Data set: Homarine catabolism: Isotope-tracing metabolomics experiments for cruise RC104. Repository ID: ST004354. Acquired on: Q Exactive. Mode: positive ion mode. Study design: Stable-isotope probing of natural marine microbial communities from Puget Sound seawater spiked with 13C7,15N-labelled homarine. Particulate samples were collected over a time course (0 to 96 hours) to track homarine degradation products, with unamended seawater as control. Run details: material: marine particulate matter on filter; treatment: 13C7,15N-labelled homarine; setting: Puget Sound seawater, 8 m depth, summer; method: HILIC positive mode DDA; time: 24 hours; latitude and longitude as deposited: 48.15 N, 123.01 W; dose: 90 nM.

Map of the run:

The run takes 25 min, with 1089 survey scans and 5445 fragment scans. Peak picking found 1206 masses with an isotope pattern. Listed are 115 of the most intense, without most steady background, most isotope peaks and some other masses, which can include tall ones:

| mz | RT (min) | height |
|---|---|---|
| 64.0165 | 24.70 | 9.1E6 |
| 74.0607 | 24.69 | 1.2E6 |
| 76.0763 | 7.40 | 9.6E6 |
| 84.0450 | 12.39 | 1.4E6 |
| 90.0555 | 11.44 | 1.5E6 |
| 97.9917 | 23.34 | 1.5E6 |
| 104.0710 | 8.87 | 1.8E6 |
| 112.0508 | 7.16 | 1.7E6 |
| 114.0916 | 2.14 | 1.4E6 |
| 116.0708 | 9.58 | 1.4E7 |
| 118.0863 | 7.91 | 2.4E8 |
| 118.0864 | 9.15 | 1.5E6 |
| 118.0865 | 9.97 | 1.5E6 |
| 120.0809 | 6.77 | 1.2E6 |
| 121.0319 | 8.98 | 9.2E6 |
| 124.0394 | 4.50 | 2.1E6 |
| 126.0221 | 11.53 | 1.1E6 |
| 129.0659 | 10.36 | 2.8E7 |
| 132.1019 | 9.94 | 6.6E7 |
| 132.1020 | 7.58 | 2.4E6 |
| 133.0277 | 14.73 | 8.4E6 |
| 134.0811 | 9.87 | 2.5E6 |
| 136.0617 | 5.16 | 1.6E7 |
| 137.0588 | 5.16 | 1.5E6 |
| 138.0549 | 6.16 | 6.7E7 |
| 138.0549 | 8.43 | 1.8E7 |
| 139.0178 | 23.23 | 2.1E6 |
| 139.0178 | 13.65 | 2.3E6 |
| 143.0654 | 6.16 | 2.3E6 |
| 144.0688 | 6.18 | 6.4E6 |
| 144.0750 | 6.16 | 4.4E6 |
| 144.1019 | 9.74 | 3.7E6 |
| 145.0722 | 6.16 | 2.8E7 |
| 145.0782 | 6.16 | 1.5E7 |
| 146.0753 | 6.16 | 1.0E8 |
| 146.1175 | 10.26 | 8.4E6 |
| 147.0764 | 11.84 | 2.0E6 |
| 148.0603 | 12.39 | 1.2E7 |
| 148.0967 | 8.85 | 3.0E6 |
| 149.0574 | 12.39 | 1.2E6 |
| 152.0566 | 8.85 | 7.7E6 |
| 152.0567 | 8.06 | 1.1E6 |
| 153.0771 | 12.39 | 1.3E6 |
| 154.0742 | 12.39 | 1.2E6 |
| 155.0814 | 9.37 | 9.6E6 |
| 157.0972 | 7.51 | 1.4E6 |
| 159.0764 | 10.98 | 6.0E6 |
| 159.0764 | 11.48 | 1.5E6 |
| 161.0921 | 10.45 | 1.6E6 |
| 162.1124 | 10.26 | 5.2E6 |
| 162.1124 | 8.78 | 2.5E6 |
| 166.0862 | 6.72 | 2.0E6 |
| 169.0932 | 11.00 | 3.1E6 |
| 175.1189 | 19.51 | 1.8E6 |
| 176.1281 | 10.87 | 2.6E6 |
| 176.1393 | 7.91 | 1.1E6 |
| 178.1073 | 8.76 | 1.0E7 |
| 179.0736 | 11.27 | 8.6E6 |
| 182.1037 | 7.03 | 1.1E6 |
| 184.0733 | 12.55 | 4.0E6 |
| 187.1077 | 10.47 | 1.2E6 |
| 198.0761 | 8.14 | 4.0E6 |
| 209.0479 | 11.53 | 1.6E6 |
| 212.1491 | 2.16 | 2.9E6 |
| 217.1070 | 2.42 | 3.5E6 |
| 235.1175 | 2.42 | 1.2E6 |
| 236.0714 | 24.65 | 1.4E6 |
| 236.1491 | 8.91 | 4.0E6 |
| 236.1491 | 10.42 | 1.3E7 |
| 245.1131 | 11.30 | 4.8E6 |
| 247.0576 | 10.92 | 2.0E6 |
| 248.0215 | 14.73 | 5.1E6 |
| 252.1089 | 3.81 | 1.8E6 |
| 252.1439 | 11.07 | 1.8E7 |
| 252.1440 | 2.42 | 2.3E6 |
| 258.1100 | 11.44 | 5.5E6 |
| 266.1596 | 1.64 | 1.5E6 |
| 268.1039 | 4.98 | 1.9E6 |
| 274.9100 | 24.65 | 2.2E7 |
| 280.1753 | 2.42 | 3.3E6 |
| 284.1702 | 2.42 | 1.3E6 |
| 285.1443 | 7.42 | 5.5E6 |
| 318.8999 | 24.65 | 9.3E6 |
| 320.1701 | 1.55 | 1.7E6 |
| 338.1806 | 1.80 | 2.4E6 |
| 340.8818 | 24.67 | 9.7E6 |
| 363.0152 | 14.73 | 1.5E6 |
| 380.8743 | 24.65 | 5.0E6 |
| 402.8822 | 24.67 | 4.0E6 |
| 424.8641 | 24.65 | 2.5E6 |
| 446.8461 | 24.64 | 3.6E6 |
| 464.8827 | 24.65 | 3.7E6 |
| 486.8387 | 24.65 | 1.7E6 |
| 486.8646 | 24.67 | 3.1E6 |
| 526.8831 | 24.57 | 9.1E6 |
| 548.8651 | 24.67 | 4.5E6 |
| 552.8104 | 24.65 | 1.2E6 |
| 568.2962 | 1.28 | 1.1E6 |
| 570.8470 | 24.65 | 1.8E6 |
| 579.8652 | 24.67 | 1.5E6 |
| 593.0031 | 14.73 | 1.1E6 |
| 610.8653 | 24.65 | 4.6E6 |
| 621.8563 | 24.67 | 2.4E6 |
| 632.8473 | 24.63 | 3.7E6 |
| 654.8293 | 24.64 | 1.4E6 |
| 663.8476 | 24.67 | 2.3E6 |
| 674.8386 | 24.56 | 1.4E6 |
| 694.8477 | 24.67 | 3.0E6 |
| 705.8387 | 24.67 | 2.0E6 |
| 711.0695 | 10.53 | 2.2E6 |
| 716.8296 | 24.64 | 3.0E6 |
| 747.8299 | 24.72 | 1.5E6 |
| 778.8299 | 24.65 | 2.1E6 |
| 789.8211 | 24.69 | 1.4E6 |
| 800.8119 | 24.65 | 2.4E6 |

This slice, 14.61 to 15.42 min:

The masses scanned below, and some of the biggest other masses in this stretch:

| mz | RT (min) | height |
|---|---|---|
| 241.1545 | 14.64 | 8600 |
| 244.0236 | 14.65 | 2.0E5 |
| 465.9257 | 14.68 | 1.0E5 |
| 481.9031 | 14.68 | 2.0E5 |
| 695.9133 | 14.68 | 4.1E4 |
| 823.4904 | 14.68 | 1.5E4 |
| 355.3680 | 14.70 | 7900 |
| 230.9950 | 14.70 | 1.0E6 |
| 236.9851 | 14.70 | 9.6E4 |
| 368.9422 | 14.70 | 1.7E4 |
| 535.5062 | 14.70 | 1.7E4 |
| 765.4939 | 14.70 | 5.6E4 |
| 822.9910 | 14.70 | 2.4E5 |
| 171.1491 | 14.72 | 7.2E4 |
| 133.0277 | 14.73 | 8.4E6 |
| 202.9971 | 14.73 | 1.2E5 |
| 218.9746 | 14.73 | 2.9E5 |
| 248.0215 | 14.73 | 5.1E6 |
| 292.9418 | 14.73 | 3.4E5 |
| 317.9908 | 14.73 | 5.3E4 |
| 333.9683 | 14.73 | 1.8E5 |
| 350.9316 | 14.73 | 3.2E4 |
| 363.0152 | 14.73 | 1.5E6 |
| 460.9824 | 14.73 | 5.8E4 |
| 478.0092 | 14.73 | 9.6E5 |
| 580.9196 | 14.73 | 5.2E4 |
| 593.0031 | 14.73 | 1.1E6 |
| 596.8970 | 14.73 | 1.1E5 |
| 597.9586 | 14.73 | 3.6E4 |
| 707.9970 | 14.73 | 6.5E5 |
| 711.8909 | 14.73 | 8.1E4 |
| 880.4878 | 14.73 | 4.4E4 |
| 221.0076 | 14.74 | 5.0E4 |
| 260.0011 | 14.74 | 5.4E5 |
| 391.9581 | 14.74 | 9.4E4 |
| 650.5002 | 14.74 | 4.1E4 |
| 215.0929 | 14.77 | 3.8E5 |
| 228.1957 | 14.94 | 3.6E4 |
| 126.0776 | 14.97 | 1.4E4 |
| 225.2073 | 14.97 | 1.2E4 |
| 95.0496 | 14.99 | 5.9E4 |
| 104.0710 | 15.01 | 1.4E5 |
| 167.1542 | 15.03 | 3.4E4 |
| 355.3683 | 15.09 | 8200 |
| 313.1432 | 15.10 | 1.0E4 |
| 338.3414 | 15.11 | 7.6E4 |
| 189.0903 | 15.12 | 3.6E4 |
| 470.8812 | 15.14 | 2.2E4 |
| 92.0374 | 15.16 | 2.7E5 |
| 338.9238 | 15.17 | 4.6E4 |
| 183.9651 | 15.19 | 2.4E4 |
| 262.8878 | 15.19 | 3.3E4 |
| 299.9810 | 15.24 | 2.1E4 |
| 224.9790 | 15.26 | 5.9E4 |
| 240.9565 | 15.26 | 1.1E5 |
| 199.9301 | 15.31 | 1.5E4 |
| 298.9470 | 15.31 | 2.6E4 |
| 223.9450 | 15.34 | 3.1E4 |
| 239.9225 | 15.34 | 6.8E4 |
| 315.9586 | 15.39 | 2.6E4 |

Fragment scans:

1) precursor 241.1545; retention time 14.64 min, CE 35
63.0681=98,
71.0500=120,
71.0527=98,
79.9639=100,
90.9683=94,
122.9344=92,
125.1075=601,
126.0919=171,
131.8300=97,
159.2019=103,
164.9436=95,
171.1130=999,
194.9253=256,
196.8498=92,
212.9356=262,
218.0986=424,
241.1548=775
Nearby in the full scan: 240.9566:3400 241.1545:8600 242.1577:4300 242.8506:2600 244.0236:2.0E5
Fragments with one fitting formula: 171.1130 C8H15N2O2+, 126.0919 C7H12NO+, 125.1075 C7H13N2+.

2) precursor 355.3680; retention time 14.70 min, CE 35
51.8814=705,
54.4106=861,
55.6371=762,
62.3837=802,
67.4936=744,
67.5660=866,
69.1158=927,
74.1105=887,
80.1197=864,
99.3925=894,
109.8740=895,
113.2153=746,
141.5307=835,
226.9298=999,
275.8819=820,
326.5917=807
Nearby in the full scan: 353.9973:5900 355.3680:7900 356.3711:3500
Ion formula C22H47N2O+; adduct and structure open. This ion alone may not settle the call. Some main peaks are unassigned, so the spectrum may be mixed.

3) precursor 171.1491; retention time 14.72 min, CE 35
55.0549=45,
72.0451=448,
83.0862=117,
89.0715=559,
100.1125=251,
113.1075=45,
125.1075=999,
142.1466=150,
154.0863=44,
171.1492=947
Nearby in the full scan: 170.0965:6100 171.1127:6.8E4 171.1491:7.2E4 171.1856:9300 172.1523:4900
Likely formula C9H18N2O ([M+H]+, ion C9H19N2O+). (p = 0.80) The spectrum may be mixed.
Fragment ions: 171.1492 = C9H19N2O+ (precursor) | 125.1075 = C7H13N2+ (loss of C2H6O) | 113.1075 = C6H13N2+ (loss of C3H6O) | 100.1125 = C6H14N+ (loss of C3H5NO) | 89.0715 = C3H9N2O+ (loss of C6H10) | 83.0862 = C6H11+ (loss of C3H8N2O) | 72.0451 = C3H6NO+ (loss of C6H13N) | 55.0549 = C4H7+

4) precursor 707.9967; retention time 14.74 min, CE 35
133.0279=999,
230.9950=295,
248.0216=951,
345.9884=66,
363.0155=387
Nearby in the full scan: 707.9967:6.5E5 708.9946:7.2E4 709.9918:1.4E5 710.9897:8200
Unknown.

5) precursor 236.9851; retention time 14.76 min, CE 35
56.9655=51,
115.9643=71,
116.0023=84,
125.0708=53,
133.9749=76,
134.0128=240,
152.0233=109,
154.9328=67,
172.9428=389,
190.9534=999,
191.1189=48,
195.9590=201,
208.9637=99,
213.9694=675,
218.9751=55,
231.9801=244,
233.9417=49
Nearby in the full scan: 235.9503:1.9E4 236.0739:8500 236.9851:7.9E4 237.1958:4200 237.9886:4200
Likely inorganic or metal-containing ion. (p = 0.80)

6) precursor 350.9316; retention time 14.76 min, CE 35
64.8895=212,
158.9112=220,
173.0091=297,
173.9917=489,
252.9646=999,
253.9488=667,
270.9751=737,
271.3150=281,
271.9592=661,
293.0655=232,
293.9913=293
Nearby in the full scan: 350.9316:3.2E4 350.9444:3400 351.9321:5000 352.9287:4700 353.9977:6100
Likely inorganic or metal-containing ion. (p = 0.80)

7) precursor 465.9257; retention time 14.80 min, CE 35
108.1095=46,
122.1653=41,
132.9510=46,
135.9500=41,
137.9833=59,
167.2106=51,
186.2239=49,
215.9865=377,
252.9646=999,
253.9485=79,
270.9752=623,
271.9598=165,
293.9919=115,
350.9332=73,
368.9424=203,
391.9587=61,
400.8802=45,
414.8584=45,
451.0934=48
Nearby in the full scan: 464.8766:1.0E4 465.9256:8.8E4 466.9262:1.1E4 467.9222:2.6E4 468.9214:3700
Likely inorganic or metal-containing ion. (p = 0.80)

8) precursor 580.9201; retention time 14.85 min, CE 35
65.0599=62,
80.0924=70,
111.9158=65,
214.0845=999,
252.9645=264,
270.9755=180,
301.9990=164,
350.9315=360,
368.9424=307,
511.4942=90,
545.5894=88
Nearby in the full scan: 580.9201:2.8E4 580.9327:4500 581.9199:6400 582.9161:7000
Likely inorganic or metal-containing ion. A better scan would help confirm this. (p = 0.78)

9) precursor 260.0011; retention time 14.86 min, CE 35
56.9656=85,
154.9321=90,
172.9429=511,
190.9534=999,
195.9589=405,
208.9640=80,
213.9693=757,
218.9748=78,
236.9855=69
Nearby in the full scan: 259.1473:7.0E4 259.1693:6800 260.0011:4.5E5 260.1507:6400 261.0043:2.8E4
Likely inorganic or metal-containing ion. (p = 0.80)

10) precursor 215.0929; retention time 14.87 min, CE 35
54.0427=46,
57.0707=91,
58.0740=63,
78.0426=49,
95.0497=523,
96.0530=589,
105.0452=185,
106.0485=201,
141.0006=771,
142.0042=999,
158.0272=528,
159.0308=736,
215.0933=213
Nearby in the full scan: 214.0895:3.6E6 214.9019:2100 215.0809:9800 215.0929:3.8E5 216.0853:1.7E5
Losses from the precursor: C4H8 to 159.0308. Fragments with one fitting formula: 105.0452 C6H5N2+, 95.0497 C6H7O+.

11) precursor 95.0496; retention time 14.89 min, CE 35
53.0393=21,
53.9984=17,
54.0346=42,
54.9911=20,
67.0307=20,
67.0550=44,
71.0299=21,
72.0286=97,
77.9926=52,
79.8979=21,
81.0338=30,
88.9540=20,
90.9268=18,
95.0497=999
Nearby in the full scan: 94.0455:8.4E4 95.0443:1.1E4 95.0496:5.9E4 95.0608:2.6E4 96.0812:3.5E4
Losses from the precursor: CO to 67.0550. Fragments with one fitting formula: 81.0338 C5H5O+. The spectrum may be mixed.

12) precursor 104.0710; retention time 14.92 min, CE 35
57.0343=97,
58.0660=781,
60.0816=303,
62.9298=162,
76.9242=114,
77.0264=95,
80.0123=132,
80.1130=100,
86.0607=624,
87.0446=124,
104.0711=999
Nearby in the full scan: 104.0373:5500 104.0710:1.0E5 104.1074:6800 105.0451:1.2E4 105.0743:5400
Likely formula C4H9NO2 ([M+H]+, ion C4H10NO2+). (p = 0.85).
Fragment ions: 104.0711 = C4H10NO2+ (precursor) | 87.0446 = C4H7O2+ (loss of NH3) | 86.0607 = C4H8NO+ (loss of H2O) | 60.0816 = C3H10N+ (loss of CO2) | 58.0660 = C3H8N+ (loss of CH2O2) | 57.0343 = C3H5O+ (loss of CH5NO)

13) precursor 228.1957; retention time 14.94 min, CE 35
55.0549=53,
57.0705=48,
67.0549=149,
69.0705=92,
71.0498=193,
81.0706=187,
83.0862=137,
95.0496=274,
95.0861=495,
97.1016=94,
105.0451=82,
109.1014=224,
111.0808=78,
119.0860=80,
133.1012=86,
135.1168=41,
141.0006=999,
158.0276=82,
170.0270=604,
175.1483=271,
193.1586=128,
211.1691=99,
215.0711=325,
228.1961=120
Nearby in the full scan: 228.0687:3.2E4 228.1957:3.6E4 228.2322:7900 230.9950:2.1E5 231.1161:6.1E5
Ion formula C13H26NO2+; adduct and structure open. (p = 1.00) The spectrum may be mixed.
Fragment ions: 228.1961 = C13H26NO2+ (precursor) | 211.1691 = C13H23O2+ (loss of NH3) | 193.1586 = C13H21O+ (loss of H2O + NH3) | 175.1483 = C13H19+ (loss of 2 H2O + NH3) | 135.1168 = C10H15+ | 133.1012 = C10H13+ | 119.0860 = C9H11+ | 111.0808 = C7H11O+ | 109.1014 = C8H13+ | 97.1016 = C7H13+ | 95.0861 = C7H11+ | 95.0496 = C6H7O+ | 83.0862 = C6H11+ | 81.0706 = C6H9+ | 71.0498 = C4H7O+ | 69.0705 = C5H9+ | 67.0549 = C5H7+ | 57.0705 = C4H9+ | 55.0549 = C4H7+

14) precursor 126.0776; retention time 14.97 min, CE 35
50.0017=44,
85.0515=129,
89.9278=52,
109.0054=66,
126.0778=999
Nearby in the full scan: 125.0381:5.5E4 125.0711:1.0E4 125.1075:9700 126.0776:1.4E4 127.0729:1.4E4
Ion formula probably C4H8N5+. (p = 0.52) The spectrum may be mixed.

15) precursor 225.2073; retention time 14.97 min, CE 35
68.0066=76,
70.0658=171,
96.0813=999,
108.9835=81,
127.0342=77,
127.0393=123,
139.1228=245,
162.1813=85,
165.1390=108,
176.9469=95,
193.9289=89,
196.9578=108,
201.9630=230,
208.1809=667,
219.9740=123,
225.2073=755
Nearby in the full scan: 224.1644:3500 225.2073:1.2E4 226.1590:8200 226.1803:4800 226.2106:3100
Ion formula probably C12H25N4+. The call may need more than this one scan. (p = 0.83).
Ranked candidates for C12H24N4 [M+H]+: CC1CC2NC(C)NC3NC(C)CC(N1)C23, p=0.10 | 5,12-dimethyl-1,4,8,11-tetrazacyclotetradeca-4,11-diene, CC1=NCCNCCC(C)=NCCNCC1, p=0.08 | CC1CC2NC(C)CC3NC(C)CC(N1)N32, p=0.03 | other, p=0.79
Fragment ions: 225.2073 = C12H25N4+ (precursor) | 208.1809 = C12H22N3+ (loss of NH3) | 165.1390 = C10H17N2+ (loss of C2H8N2) | 139.1228 = C8H15N2+ (loss of C4H10N2) | 96.0813 = C6H10N+ | 70.0658 = C4H8N+

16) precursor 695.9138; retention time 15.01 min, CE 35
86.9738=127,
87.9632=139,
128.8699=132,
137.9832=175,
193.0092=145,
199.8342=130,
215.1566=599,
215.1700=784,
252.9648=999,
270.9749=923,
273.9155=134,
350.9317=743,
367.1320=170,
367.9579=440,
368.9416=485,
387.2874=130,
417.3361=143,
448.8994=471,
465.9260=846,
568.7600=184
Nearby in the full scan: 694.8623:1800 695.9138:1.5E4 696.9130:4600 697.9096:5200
Likely inorganic or metal-containing ion. (p = 0.80)

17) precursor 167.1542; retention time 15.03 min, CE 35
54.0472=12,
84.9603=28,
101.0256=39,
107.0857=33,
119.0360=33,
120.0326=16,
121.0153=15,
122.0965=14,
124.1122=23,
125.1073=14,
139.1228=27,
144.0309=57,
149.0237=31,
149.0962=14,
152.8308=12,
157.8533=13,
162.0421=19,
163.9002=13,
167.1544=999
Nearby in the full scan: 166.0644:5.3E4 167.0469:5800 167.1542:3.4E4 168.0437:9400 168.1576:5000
Ion formula C10H19N2+; adduct and structure open. This ion alone may not settle the call.

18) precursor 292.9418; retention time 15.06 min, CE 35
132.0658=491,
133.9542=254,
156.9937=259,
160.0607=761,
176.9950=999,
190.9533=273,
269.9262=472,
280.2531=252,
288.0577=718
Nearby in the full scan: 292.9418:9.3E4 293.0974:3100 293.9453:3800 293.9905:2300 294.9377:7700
Likely inorganic or metal-containing ion. A better scan would help confirm this. (p = 0.78)

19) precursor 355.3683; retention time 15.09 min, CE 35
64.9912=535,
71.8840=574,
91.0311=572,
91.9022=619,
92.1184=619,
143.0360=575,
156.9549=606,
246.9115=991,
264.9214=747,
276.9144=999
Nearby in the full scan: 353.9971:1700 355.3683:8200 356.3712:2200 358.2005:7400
Ion formula C22H47N2O+; adduct and structure open. This ion alone may not settle the call. Some main peaks are unassigned, so the spectrum may be mixed.

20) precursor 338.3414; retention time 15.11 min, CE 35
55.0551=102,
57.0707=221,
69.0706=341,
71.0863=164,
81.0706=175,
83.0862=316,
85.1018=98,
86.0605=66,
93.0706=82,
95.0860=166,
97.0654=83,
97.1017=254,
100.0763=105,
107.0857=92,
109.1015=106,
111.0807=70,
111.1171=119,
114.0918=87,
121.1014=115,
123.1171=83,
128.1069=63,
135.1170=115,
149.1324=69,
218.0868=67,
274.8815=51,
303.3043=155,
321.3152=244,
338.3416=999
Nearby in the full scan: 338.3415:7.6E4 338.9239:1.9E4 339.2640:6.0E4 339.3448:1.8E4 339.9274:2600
Likely formula C22H43NO ([M+H]+, ion C22H44NO+). (p = 0.93). Likely class: Fatty Acyls.
Fragment ions: 338.3416 = C22H44NO+ (precursor) | 321.3152 = C22H41O+ (loss of NH3) | 149.1324 = C11H17+ | 135.1170 = C10H15+ | 128.1069 = C7H14NO+ | 123.1171 = C9H15+ | 121.1014 = C9H13+ | 114.0918 = C6H12NO+ | 111.1171 = C8H15+ | 111.0807 = C7H11O+ | 109.1015 = C8H13+ | 107.0857 = C8H11+ | 100.0763 = C5H10NO+ | 97.1017 = C7H13+ | 97.0654 = C6H9O+ | 95.0860 = C7H11+ | 93.0706 = C7H9+ | 86.0605 = C4H8NO+ | 85.1018 = C6H13+ | 83.0862 = C6H11+ | 81.0706 = C6H9+ | 71.0863 = C5H11+ | 69.0706 = C5H9+ | 57.0707 = C4H9+ | 55.0551 = C4H7+

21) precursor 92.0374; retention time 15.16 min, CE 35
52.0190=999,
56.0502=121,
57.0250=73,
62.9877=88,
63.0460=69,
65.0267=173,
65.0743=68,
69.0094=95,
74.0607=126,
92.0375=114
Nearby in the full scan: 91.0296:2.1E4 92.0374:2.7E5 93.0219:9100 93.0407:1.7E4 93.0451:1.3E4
Losses from the precursor: HCN to 65.0267.

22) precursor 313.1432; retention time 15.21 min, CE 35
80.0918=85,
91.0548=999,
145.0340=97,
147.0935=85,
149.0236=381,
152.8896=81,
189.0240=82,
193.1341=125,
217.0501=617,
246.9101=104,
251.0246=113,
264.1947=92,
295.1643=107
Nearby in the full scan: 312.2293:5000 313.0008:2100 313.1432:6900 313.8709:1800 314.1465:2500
[M+H]+ of C19H20O4; a weak lead is Benzyl butyl phthalate, CCCCOC(=O)c1ccccc1C(=O)OCc1ccccc1 or something close to it. (p = 0.57). Likely class: Benzene and substituted derivatives.
Ranked candidates for C19H20O4 [M+H]+: Benzyl butyl phthalate, CCCCOC(=O)c1ccccc1C(=O)OCc1ccccc1, p=0.42 | other, p=0.58
Fragment ions: 217.0501 = C12H9O4+ (loss of C7H12) | 149.0236 = C8H5O3+ | 91.0548 = C7H7+

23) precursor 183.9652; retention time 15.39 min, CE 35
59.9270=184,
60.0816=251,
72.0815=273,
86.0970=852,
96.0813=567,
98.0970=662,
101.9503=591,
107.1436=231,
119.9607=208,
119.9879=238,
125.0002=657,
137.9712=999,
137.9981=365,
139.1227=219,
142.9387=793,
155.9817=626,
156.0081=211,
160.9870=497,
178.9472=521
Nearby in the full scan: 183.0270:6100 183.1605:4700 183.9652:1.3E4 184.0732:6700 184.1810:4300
Unassigned. The spectrum may be mixed.

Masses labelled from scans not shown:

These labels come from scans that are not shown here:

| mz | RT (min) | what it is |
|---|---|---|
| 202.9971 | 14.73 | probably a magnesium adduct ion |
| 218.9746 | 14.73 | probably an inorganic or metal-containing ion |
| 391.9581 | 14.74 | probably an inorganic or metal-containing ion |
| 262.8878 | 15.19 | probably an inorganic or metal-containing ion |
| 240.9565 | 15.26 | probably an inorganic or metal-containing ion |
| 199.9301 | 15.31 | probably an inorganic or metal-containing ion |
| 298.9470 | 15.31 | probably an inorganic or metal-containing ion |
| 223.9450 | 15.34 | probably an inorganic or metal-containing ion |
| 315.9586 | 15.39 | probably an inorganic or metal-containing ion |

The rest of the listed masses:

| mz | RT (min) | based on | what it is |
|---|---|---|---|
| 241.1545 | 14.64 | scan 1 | not assigned |
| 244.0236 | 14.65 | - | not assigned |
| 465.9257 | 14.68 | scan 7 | probably an inorganic or metal-containing ion |
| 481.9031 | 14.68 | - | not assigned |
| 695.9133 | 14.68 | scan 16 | probably an inorganic or metal-containing ion |
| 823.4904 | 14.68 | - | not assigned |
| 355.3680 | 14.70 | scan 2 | probably C22H47N2O+ (the spectrum may be mixed) |
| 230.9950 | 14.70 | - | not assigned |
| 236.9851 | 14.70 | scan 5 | probably an inorganic or metal-containing ion |
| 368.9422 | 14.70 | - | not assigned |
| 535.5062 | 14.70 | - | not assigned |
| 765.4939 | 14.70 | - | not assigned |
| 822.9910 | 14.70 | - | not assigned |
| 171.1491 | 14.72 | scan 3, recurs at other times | probably C9H18N2O [M+H]+ (the spectrum may be mixed) (perhaps background, or a peak's tail) |
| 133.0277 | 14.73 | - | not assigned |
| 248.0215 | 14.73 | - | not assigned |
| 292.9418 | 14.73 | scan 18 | probably an inorganic or metal-containing ion |
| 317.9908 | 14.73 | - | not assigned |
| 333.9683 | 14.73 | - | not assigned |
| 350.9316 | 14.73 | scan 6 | probably an inorganic or metal-containing ion |
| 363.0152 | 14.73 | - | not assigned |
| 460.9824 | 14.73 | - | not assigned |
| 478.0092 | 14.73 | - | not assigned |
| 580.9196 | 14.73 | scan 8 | probably an inorganic or metal-containing ion |
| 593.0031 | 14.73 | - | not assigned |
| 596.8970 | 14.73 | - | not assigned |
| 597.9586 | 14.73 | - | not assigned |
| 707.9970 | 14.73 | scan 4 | not assigned |
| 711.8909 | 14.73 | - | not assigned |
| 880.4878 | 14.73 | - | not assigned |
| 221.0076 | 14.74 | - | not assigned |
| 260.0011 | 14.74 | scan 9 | probably an inorganic or metal-containing ion |
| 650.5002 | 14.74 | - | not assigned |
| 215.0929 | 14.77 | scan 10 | not assigned |
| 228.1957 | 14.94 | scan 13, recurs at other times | C13H26NO2+ (the spectrum may be mixed) (perhaps background, or a peak's tail) |
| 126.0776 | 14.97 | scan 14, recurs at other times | tentatively C4H8N5+ (the spectrum may be mixed) (perhaps background, or a peak's tail) |
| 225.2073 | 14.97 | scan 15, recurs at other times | tentatively C12H25N4+ (perhaps background, or a peak's tail) |
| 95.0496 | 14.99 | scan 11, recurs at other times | not assigned (perhaps background, or a peak's tail) |
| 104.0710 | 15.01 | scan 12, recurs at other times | probably C4H9NO2 [M+H]+ (perhaps background, or a peak's tail) |
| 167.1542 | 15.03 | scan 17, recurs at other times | probably C10H19N2+ (perhaps background, or a peak's tail) |
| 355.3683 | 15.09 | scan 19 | probably C22H47N2O+ (the spectrum may be mixed) |
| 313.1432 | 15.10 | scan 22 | tentatively Benzyl butyl phthalate or an isomer, C19H20O4 [M+H]+, usually a lab contaminant |
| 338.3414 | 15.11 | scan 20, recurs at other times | probably C22H43NO [M+H]+ (perhaps background, or a peak's tail) |
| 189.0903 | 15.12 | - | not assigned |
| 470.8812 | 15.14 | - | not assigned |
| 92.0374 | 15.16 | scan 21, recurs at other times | not assigned (perhaps background, or a peak's tail) |
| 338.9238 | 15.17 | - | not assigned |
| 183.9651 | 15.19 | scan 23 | not assigned |
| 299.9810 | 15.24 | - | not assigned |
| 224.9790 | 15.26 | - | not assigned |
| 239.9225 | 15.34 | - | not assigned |